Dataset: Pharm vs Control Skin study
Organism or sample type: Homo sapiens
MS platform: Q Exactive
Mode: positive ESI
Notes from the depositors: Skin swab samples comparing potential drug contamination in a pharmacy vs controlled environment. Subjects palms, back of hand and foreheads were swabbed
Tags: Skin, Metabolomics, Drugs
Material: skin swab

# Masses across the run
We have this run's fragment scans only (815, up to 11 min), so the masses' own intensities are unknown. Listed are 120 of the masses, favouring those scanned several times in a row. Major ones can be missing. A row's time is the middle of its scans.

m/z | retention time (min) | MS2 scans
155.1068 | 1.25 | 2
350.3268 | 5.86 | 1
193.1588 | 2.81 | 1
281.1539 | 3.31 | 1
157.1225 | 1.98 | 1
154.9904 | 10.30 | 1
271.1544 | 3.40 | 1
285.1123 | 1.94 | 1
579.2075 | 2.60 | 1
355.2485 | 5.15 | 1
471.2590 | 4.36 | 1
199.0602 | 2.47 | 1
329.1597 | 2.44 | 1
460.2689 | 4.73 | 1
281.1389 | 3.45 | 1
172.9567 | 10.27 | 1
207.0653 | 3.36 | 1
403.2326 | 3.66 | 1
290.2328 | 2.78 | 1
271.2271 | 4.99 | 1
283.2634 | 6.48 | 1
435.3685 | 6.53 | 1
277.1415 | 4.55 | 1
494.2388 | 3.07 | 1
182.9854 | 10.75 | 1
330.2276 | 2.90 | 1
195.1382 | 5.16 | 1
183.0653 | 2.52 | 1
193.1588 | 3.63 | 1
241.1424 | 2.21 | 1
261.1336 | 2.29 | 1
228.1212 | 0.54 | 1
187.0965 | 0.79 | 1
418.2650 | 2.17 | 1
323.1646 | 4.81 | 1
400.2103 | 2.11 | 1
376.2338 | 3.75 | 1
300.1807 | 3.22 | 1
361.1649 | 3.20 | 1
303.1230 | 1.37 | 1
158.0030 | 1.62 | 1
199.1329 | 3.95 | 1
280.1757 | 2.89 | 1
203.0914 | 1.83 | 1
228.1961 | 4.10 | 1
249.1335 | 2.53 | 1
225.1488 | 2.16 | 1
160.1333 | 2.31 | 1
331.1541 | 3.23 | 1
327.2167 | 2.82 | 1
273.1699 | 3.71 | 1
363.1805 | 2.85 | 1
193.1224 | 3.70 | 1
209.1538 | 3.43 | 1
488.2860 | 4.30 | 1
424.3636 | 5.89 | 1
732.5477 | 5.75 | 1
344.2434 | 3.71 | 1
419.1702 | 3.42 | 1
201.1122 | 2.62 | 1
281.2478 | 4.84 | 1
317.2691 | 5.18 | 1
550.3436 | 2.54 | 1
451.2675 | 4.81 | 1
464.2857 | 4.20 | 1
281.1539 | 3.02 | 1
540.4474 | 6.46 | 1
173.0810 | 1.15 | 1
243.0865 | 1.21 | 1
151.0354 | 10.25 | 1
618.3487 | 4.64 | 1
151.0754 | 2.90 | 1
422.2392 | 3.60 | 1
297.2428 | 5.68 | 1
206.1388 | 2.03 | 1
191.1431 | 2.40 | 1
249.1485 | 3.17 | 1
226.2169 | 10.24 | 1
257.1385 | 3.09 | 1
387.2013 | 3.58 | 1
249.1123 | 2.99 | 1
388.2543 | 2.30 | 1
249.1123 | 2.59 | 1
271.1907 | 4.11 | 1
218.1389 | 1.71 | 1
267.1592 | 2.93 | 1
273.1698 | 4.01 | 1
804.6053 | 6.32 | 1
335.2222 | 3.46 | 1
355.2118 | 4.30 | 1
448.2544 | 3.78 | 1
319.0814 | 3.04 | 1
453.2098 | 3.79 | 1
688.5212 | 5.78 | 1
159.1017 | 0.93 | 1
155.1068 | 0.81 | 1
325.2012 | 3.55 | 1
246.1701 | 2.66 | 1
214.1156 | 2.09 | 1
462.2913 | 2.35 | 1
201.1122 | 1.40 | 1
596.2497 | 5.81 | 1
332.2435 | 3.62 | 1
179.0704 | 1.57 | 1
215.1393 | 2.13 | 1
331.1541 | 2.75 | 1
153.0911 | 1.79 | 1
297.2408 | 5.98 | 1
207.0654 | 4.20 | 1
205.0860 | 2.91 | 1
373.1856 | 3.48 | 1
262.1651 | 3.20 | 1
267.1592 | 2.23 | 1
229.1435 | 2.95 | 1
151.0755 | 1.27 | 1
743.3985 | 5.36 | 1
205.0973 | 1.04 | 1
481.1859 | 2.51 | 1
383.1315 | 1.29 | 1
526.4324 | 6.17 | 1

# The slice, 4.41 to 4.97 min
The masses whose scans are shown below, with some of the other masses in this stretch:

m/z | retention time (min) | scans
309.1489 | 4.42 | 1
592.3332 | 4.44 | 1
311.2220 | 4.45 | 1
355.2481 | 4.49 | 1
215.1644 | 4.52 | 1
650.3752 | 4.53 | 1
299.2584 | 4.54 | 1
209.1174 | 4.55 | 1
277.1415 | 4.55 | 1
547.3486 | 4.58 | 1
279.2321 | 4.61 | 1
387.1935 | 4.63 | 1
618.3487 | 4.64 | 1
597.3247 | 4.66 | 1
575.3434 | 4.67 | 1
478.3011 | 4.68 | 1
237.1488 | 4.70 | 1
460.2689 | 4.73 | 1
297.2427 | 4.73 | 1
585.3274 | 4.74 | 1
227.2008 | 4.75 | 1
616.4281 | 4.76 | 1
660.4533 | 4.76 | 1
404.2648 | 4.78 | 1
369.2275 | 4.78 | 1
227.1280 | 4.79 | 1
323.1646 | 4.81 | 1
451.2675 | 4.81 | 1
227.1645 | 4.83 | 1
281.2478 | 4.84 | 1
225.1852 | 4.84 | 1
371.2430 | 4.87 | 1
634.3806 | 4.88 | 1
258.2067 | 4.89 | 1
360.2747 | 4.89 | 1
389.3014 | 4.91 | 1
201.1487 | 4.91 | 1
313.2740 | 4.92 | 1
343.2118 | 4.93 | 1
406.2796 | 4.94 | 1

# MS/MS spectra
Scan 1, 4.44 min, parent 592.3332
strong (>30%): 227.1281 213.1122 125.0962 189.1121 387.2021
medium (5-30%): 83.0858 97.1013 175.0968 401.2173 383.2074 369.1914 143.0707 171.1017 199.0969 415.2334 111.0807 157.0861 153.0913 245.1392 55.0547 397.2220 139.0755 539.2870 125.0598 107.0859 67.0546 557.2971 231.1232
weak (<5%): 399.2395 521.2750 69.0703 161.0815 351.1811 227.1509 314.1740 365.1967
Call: Ion formula probably C28H50NO12+.
Peak assignments: 55.0547 = C4H7+; 67.0546 = C5H7+; 69.0703 = C5H9+; 83.0858 = C6H11+; 97.1013 = C7H13+; 107.0859 = C8H11+; 111.0807 = C7H11O+; 125.0598 = C7H9O2+; 125.0962 = C8H13O+; 139.0755 = C8H11O2+; 143.0707 = C7H11O3+; 153.0913 = C9H13O2+; 157.0861 = C8H13O3+; 161.0815 = C7H13O4+; 171.1017 = C9H15O3+; 175.0968 = C8H15O4+; 189.1121 = C9H17O4+; 199.0969 = C10H15O4+; 213.1122 = C11H17O4+; 227.1281 = C12H19O4+; 231.1232 = C11H19O5+; 245.1392 = C12H21O5+; 369.1914 = C19H29O7+; 383.2074 = C20H31O7+; 387.2021 = C19H31O8+; 397.2220 = C21H33O7+ loss of C7H17NO5; 399.2395 = C21H35O7+ loss of C7H15NO5; 401.2173 = C20H33O8+ loss of C8H17NO4; 415.2334 = C21H35O8+ loss of C7H15NO4; 521.2750 = C28H41O9+; 539.2870 = C28H43O10+ loss of 2 H2O + NH3; 557.2971 = C28H45O11+ loss of H2O + NH3

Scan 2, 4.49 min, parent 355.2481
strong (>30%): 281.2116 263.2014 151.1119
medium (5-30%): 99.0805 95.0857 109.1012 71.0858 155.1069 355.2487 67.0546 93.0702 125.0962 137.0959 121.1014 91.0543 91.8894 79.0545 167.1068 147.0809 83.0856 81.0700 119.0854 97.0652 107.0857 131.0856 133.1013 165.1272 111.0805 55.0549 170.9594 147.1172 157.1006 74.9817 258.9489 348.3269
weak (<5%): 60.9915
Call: C20H35O5+; most likely C20H34O5 as [M+H]+. No structure assigned. (p = 0.77).
Peak assignments: 55.0549 = C4H7+; 60.9915 = CHO3+; 67.0546 = C5H7+; 71.0858 = C5H11+; 79.0545 = C6H7+; 81.0700 = C6H9+; 83.0856 = C6H11+; 91.0543 = C7H7+; 93.0702 = C7H9+; 95.0857 = C7H11+; 97.0652 = C6H9O+; 99.0805 = C6H11O+; 107.0857 = C8H11+; 109.1012 = C8H13+; 111.0805 = C7H11O+; 119.0854 = C9H11+; 121.1014 = C9H13+; 125.0962 = C8H13O+; 131.0856 = C10H11+; 133.1013 = C10H13+; 137.0959 = C9H13O+; 147.0809 = C10H11O+; 147.1172 = C11H15+; 151.1119 = C10H15O+; 155.1069 = C9H15O2+; 157.1006 = C12H13+; 165.1272 = C11H17O+ loss of C9H18O4; 167.1068 = C10H15O2+ loss of C10H20O3; 263.2014 = C17H27O2+ loss of C3H8O3; 281.2116 = C17H29O3+ loss of C3H6O2; 355.2487 = precursor

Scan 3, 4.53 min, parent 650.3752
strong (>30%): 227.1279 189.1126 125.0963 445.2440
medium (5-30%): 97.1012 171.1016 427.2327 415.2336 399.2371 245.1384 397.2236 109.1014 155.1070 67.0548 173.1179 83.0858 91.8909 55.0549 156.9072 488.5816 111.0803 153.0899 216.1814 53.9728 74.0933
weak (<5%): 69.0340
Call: Ion formula probably C31H56NO13+.
Peak assignments: 55.0549 = C4H7+; 67.0548 = C5H7+; 69.0340 = C4H5O+; 83.0858 = C6H11+; 97.1012 = C7H13+; 109.1014 = C8H13+; 111.0803 = C7H11O+; 125.0963 = C8H13O+; 155.1070 = C9H15O2+; 171.1016 = C9H15O3+; 173.1179 = C9H17O3+; 189.1126 = C9H17O4+; 227.1279 = C12H19O4+; 245.1384 = C12H21O5+; 397.2236 = C21H33O7+; 399.2371 = C21H35O7+; 415.2336 = C21H35O8+; 427.2327 = C22H35O8+; 445.2440 = C22H37O9+

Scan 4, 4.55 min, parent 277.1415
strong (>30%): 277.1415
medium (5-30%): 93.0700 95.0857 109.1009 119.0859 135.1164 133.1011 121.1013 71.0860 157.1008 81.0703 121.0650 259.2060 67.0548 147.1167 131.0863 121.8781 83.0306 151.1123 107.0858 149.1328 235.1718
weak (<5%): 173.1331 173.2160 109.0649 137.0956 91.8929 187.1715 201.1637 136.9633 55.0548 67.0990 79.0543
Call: C14H22NaO4+; most likely C14H22O4 as [M+Na]+. No structure assigned. A better scan would help confirm this. (p = 0.83).
Peak assignments: 55.0548 = C4H7+; 67.0548 = C5H7+; 71.0860 = C5H11+; 79.0543 = C6H7+ loss of C8H15NaO4; 81.0703 = C6H9+ loss of C8H13NaO4; 93.0700 = C7H9+ loss of C7H13NaO4; 95.0857 = C7H11+ loss of C7H11NaO4; 107.0858 = C8H11+ loss of C6H11NaO4; 109.0649 = C7H9O+ loss of C7H13NaO3; 109.1009 = C8H13+ loss of C6H9NaO4; 119.0859 = C9H11+ loss of C5H11NaO4; 121.0650 = C8H9O+ loss of C6H13NaO3; 121.1013 = C9H13+ loss of C5H9NaO4; 131.0863 = C10H11+; 133.1011 = C10H13+ loss of C4H9NaO4; 135.1164 = C10H15+ loss of C4H7NaO4; 137.0956 = C9H13O+ loss of C5H9NaO3; 147.1167 = C11H15+ loss of C3H7NaO4; 149.1328 = C11H17+ loss of C3H5NaO4; 151.1123 = C10H15O+ loss of C4H7NaO3; 157.1008 = C12H13+; 173.1331 = C13H17+; 277.1415 = precursor

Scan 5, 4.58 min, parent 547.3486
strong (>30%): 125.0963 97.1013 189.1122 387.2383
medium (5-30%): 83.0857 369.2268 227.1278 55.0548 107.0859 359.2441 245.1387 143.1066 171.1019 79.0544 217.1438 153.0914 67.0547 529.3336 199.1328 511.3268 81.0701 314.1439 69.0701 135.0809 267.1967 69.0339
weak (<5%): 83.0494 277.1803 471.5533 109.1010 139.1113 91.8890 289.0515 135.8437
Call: C28H51O10+; most likely C28H50O10 as [M+H]+. No structure assigned. (p = 0.83).
Peak assignments: 55.0548 = C4H7+; 67.0547 = C5H7+; 69.0339 = C4H5O+; 69.0701 = C5H9+; 79.0544 = C6H7+; 81.0701 = C6H9+; 83.0494 = C5H7O+; 83.0857 = C6H11+; 97.1013 = C7H13+; 107.0859 = C8H11+; 109.1010 = C8H13+; 125.0963 = C8H13O+; 135.0809 = C9H11O+; 143.1066 = C8H15O2+; 153.0914 = C9H13O2+; 171.1019 = C9H15O3+; 189.1122 = C9H17O4+; 199.1328 = C11H19O3+; 217.1438 = C11H21O4+; 227.1278 = C12H19O4+; 245.1387 = C12H21O5+; 267.1967 = C16H27O3+; 277.1803 = C17H25O3+; 359.2441 = C19H35O6+ loss of C9H16O4; 369.2268 = C20H33O6+ loss of C8H18O4; 387.2383 = C20H35O7+ loss of C8H16O3; 511.3268 = C28H47O8+ loss of 2 H2O

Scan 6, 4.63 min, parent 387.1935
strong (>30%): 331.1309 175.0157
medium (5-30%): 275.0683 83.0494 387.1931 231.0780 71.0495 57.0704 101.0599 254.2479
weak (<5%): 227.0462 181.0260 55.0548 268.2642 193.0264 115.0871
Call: Ion formula probably C21H27N2O5+.

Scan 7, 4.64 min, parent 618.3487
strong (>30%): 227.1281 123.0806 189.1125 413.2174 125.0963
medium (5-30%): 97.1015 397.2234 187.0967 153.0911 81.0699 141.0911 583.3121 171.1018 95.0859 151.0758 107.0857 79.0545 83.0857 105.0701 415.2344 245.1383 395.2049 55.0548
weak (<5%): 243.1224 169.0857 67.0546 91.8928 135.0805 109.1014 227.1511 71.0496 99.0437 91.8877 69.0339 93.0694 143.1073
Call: Ion formula probably C30H52NO12+. This ion alone may not settle the call. (p = 0.78).
Peak assignments: 55.0548 = C4H7+; 67.0546 = C5H7+; 79.0545 = C6H7+; 81.0699 = C6H9+; 83.0857 = C6H11+; 95.0859 = C7H11+; 97.1015 = C7H13+; 105.0701 = C8H9+; 107.0857 = C8H11+; 123.0806 = C8H11O+; 125.0963 = C8H13O+; 141.0911 = C8H13O2+; 151.0758 = C9H11O2+; 153.0911 = C9H13O2+; 169.0857 = C9H13O3+; 171.1018 = C9H15O3+; 187.0967 = C9H15O4+; 189.1125 = C9H17O4+; 227.1281 = C12H19O4+; 243.1224 = C12H19O5+; 245.1383 = C12H21O5+; 397.2234 = C21H33O7+; 413.2174 = C21H33O8+; 415.2344 = C21H35O8+; 583.3121 = C30H47O11+ loss of H2O + NH3

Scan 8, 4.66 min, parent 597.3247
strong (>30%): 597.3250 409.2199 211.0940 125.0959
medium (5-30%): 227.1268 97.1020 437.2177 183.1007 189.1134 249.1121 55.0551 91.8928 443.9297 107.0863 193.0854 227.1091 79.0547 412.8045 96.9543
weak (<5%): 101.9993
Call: Ion formula probably C29H50NaO11+.
Peak assignments: 55.0551 = C4H7+; 79.0547 = C6H7+; 97.1020 = C7H13+; 107.0863 = C8H11+; 125.0959 = C8H13O+; 193.0854 = C11H13O3+; 211.0940 = C9H16NaO4+; 249.1121 = C14H17O4+; 409.2199 = C20H34NaO7+ loss of C9H16O4; 597.3250 = precursor

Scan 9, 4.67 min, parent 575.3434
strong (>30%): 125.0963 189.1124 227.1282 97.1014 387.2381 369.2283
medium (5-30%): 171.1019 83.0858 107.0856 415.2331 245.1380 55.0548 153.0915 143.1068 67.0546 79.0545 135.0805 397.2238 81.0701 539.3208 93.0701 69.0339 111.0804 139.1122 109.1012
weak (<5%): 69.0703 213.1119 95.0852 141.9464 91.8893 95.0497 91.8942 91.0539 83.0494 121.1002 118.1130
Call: Ion formula probably C29H51O11+.
Peak assignments: 55.0548 = C4H7+; 67.0546 = C5H7+; 69.0339 = C4H5O+; 69.0703 = C5H9+; 79.0545 = C6H7+; 81.0701 = C6H9+; 83.0858 = C6H11+; 93.0701 = C7H9+; 97.1014 = C7H13+; 107.0856 = C8H11+; 109.1012 = C8H13+; 111.0804 = C7H11O+; 125.0963 = C8H13O+; 135.0805 = C9H11O+; 139.1122 = C9H15O+; 143.1068 = C8H15O2+; 153.0915 = C9H13O2+; 171.1019 = C9H15O3+; 189.1124 = C9H17O4+; 227.1282 = C12H19O4+; 245.1380 = C12H21O5+; 369.2283 = C20H33O6+; 387.2381 = C20H35O7+ loss of C9H16O4; 397.2238 = C21H33O7+ loss of C8H18O4; 415.2331 = C21H35O8+ loss of C8H16O3; 539.3208 = C29H47O9+ loss of 2 H2O

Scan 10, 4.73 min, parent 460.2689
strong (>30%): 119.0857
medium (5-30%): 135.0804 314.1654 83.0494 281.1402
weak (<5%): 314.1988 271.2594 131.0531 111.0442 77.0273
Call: Ion formula probably C26H38NO6+. A better scan would help confirm this. (p = 0.81).
Peak assignments: 83.0494 = C5H7O+; 111.0442 = C6H7O2+; 119.0857 = C9H11+; 135.0804 = C9H11O+

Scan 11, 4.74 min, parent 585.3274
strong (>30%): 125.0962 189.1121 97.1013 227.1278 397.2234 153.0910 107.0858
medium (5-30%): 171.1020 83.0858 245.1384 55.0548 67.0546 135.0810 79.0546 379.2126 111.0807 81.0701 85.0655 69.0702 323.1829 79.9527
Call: Ion formula probably C30H49O11+.
Peak assignments: 55.0548 = C4H7+; 67.0546 = C5H7+; 69.0702 = C5H9+; 79.0546 = C6H7+; 81.0701 = C6H9+; 83.0858 = C6H11+; 85.0655 = C5H9O+; 97.1013 = C7H13+; 107.0858 = C8H11+; 111.0807 = C7H11O+; 125.0962 = C8H13O+; 135.0810 = C9H11O+; 153.0910 = C9H13O2+; 171.1020 = C9H15O3+; 189.1121 = C9H17O4+; 227.1278 = C12H19O4+; 245.1384 = C12H21O5+; 379.2126 = C21H31O6+; 397.2234 = C21H33O7+ loss of C9H16O4

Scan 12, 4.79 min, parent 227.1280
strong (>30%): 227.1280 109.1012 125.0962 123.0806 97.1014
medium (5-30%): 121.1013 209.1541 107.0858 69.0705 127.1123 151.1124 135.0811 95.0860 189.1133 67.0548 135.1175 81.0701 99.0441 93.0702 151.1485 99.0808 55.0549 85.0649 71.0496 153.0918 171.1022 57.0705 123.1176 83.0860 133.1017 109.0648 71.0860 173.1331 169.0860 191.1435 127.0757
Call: C12H19O4+; most likely C12H18O4 as [M+H]+. No structure assigned. (p = 0.73).
Peak assignments: 55.0549 = C4H7+ loss of C8H12O4; 57.0705 = C4H9+ loss of C8H10O4; 67.0548 = C5H7+ loss of C7H12O4; 69.0705 = C5H9+ loss of C7H10O4; 71.0496 = C4H7O+ loss of C8H12O3; 71.0860 = C5H11+ loss of C7H8O4; 81.0701 = C6H9+ loss of C6H10O4; 83.0860 = C6H11+ loss of C6H8O4; 85.0649 = C5H9O+ loss of C7H10O3; 93.0702 = C7H9+ loss of C5H10O4; 95.0860 = C7H11+ loss of C5H8O4; 97.1014 = C7H13+ loss of C5H6O4; 99.0441 = C5H7O2+ loss of C7H12O2; 99.0808 = C6H11O+ loss of C6H8O3; 107.0858 = C8H11+ loss of C4H8O4; 109.0648 = C7H9O+ loss of C5H10O3; 109.1012 = C8H13+ loss of C4H6O4; 121.1013 = C9H13+ loss of C3H6O4; 123.0806 = C8H11O+ loss of C4H8O3; 123.1176 = C9H15+ loss of C3H4O4; 125.0962 = C8H13O+ loss of C4H6O3; 127.0757 = C7H11O2+ loss of C5H8O2; 127.1123 = C8H15O+ loss of C4H4O3; 133.1017 = C10H13+ loss of C2H6O4; 135.0811 = C9H11O+ loss of C3H8O3; 135.1175 = C10H15+ loss of C2H4O4; 151.1124 = C10H15O+ loss of C2H4O3; 153.0918 = C9H13O2+ loss of C3H6O2; 169.0860 = C9H13O3+ loss of C3H6O; 171.1022 = C9H15O3+ loss of C3H4O; 189.1133 = C9H17O4+ loss of C3H2; 227.1280 = precursor

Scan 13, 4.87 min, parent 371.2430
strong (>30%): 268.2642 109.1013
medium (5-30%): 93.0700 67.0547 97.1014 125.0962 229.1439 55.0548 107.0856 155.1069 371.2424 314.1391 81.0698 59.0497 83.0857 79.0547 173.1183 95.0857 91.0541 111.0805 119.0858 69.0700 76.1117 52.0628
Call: Ion formula probably C20H35O6+. A better scan would help confirm this. (p = 0.75).
Peak assignments: 55.0548 = C4H7+; 59.0497 = C3H7O+; 67.0547 = C5H7+; 69.0700 = C5H9+; 79.0547 = C6H7+; 81.0698 = C6H9+; 83.0857 = C6H11+; 91.0541 = C7H7+; 93.0700 = C7H9+; 95.0857 = C7H11+; 97.1014 = C7H13+; 107.0856 = C8H11+; 109.1013 = C8H13+; 111.0805 = C7H11O+; 119.0858 = C9H11+; 125.0962 = C8H13O+; 155.1069 = C9H15O2+; 173.1183 = C9H17O3+ loss of C11H18O3; 229.1439 = C12H21O4+ loss of C8H14O2; 371.2424 = precursor

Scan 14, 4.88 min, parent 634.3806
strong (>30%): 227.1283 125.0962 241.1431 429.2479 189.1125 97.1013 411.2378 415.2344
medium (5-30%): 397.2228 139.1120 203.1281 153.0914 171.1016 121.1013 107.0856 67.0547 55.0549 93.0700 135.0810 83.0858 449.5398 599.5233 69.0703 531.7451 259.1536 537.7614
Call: Ion formula probably C31H56NO12+.
Peak assignments: 55.0549 = C4H7+; 67.0547 = C5H7+; 69.0703 = C5H9+; 83.0858 = C6H11+; 93.0700 = C7H9+; 97.1013 = C7H13+; 107.0856 = C8H11+; 121.1013 = C9H13+; 125.0962 = C8H13O+; 135.0810 = C9H11O+; 139.1120 = C9H15O+; 153.0914 = C9H13O2+; 171.1016 = C9H15O3+; 189.1125 = C9H17O4+; 203.1281 = C10H19O4+; 227.1283 = C12H19O4+; 241.1431 = C13H21O4+; 259.1536 = C13H23O5+; 397.2228 = C21H33O7+; 411.2378 = C22H35O7+; 415.2344 = C21H35O8+; 429.2479 = C22H37O8+

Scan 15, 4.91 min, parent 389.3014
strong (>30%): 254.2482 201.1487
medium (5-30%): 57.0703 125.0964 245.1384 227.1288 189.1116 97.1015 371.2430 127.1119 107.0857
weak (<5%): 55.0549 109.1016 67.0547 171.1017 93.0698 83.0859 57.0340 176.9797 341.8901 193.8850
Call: Composition C20H41N2O5+; not identified further. This ion alone may not settle the call. (p = 0.91).
Peak assignments: 55.0549 = C4H7+; 57.0703 = C4H9+; 67.0547 = C5H7+; 97.1015 = C7H13+; 107.0857 = C8H11+; 109.1016 = C8H13+; 125.0964 = C8H13O+; 127.1119 = C8H15O+; 189.1116 = C9H17O4+; 201.1487 = C11H21O3+ loss of C9H20N2O2; 245.1384 = C12H21O5+ loss of C8H20N2; 254.2482 = C16H32NO+ loss of C4H9NO4

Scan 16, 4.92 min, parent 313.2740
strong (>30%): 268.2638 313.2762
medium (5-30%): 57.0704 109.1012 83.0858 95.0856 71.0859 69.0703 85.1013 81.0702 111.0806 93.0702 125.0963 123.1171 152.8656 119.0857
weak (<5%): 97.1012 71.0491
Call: Composition C19H37O3+; not identified further.

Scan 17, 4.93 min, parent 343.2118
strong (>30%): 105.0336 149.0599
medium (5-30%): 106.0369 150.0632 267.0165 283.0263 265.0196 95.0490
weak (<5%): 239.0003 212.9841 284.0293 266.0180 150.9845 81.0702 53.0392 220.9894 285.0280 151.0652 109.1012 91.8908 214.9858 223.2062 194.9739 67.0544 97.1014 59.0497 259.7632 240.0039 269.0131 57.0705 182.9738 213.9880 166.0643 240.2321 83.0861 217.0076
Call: C18H31O6+; most likely C18H30O6 as [M+H]+. No structure assigned. A better scan would help confirm this. (p = 0.81).
Peak assignments: 95.0490 = C6H7O+; 105.0336 = C7H5O+; 149.0599 = C9H9O2+

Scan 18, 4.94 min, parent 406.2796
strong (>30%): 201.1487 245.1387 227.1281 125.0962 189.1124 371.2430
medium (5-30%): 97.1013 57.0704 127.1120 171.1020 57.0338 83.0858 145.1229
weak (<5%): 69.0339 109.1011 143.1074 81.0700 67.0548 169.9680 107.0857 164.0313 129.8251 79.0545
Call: Ion formula probably C20H40NO7+.
Peak assignments: 57.0338 = C3H5O+; 57.0704 = C4H9+; 69.0339 = C4H5O+; 83.0858 = C6H11+; 97.1013 = C7H13+; 109.1011 = C8H13+; 125.0962 = C8H13O+; 127.1120 = C8H15O+; 143.1074 = C8H15O2+; 145.1229 = C8H17O2+; 171.1020 = C9H15O3+; 189.1124 = C9H17O4+; 201.1487 = C11H21O3+; 245.1387 = C12H21O5+ loss of C8H19NO2; 371.2430 = C20H35O6+ loss of H2O + NH3

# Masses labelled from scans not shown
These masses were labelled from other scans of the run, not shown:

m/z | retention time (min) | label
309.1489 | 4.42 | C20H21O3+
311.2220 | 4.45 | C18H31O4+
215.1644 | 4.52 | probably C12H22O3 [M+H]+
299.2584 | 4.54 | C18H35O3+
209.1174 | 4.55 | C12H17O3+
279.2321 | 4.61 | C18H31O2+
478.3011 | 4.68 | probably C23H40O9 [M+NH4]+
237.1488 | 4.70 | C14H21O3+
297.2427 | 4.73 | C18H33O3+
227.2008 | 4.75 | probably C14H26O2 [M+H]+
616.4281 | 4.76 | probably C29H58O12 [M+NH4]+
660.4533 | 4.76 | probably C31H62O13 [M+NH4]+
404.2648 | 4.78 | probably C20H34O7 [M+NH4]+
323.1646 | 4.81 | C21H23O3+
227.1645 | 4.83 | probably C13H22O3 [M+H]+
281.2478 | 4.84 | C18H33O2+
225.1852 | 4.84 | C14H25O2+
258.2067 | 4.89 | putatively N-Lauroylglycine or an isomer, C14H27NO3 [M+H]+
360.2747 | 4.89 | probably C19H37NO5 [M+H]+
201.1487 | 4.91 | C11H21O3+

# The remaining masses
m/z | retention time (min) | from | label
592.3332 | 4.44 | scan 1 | tentatively C28H50NO12+
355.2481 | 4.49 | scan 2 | probably C20H34O5 [M+H]+
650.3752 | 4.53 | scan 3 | tentatively C31H56NO13+
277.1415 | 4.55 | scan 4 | probably C14H22O4 [M+Na]+
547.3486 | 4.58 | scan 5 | probably C28H50O10 [M+H]+
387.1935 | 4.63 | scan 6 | tentatively C21H27N2O5+
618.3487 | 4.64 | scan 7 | tentatively C30H52NO12+
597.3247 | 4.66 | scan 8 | tentatively C29H50NaO11+
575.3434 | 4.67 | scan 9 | tentatively C29H51O11+
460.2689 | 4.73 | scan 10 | tentatively C26H38NO6+
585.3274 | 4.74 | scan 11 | tentatively C30H49O11+
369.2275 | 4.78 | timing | probably [M+H-H2O]+ of the molecule that gives 404.2648 (C20H34O7)
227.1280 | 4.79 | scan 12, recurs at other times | probably C12H18O4 [M+H]+ (perhaps background, or a peak's tail)
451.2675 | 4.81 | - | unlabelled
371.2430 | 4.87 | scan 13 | tentatively C20H35O6+
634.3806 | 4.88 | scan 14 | tentatively C31H56NO12+
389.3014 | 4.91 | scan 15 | probably C20H41N2O5+
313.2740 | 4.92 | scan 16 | probably C19H37O3+
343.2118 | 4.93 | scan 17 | probably C18H30O6 [M+H]+
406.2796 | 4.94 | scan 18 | tentatively C20H40NO7+

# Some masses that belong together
- At 4.78 min, 2 masses probably come from one molecule, C20H34O7: 404.2648 [M+NH4]+ and 369.2275 [M+H-H2O]+.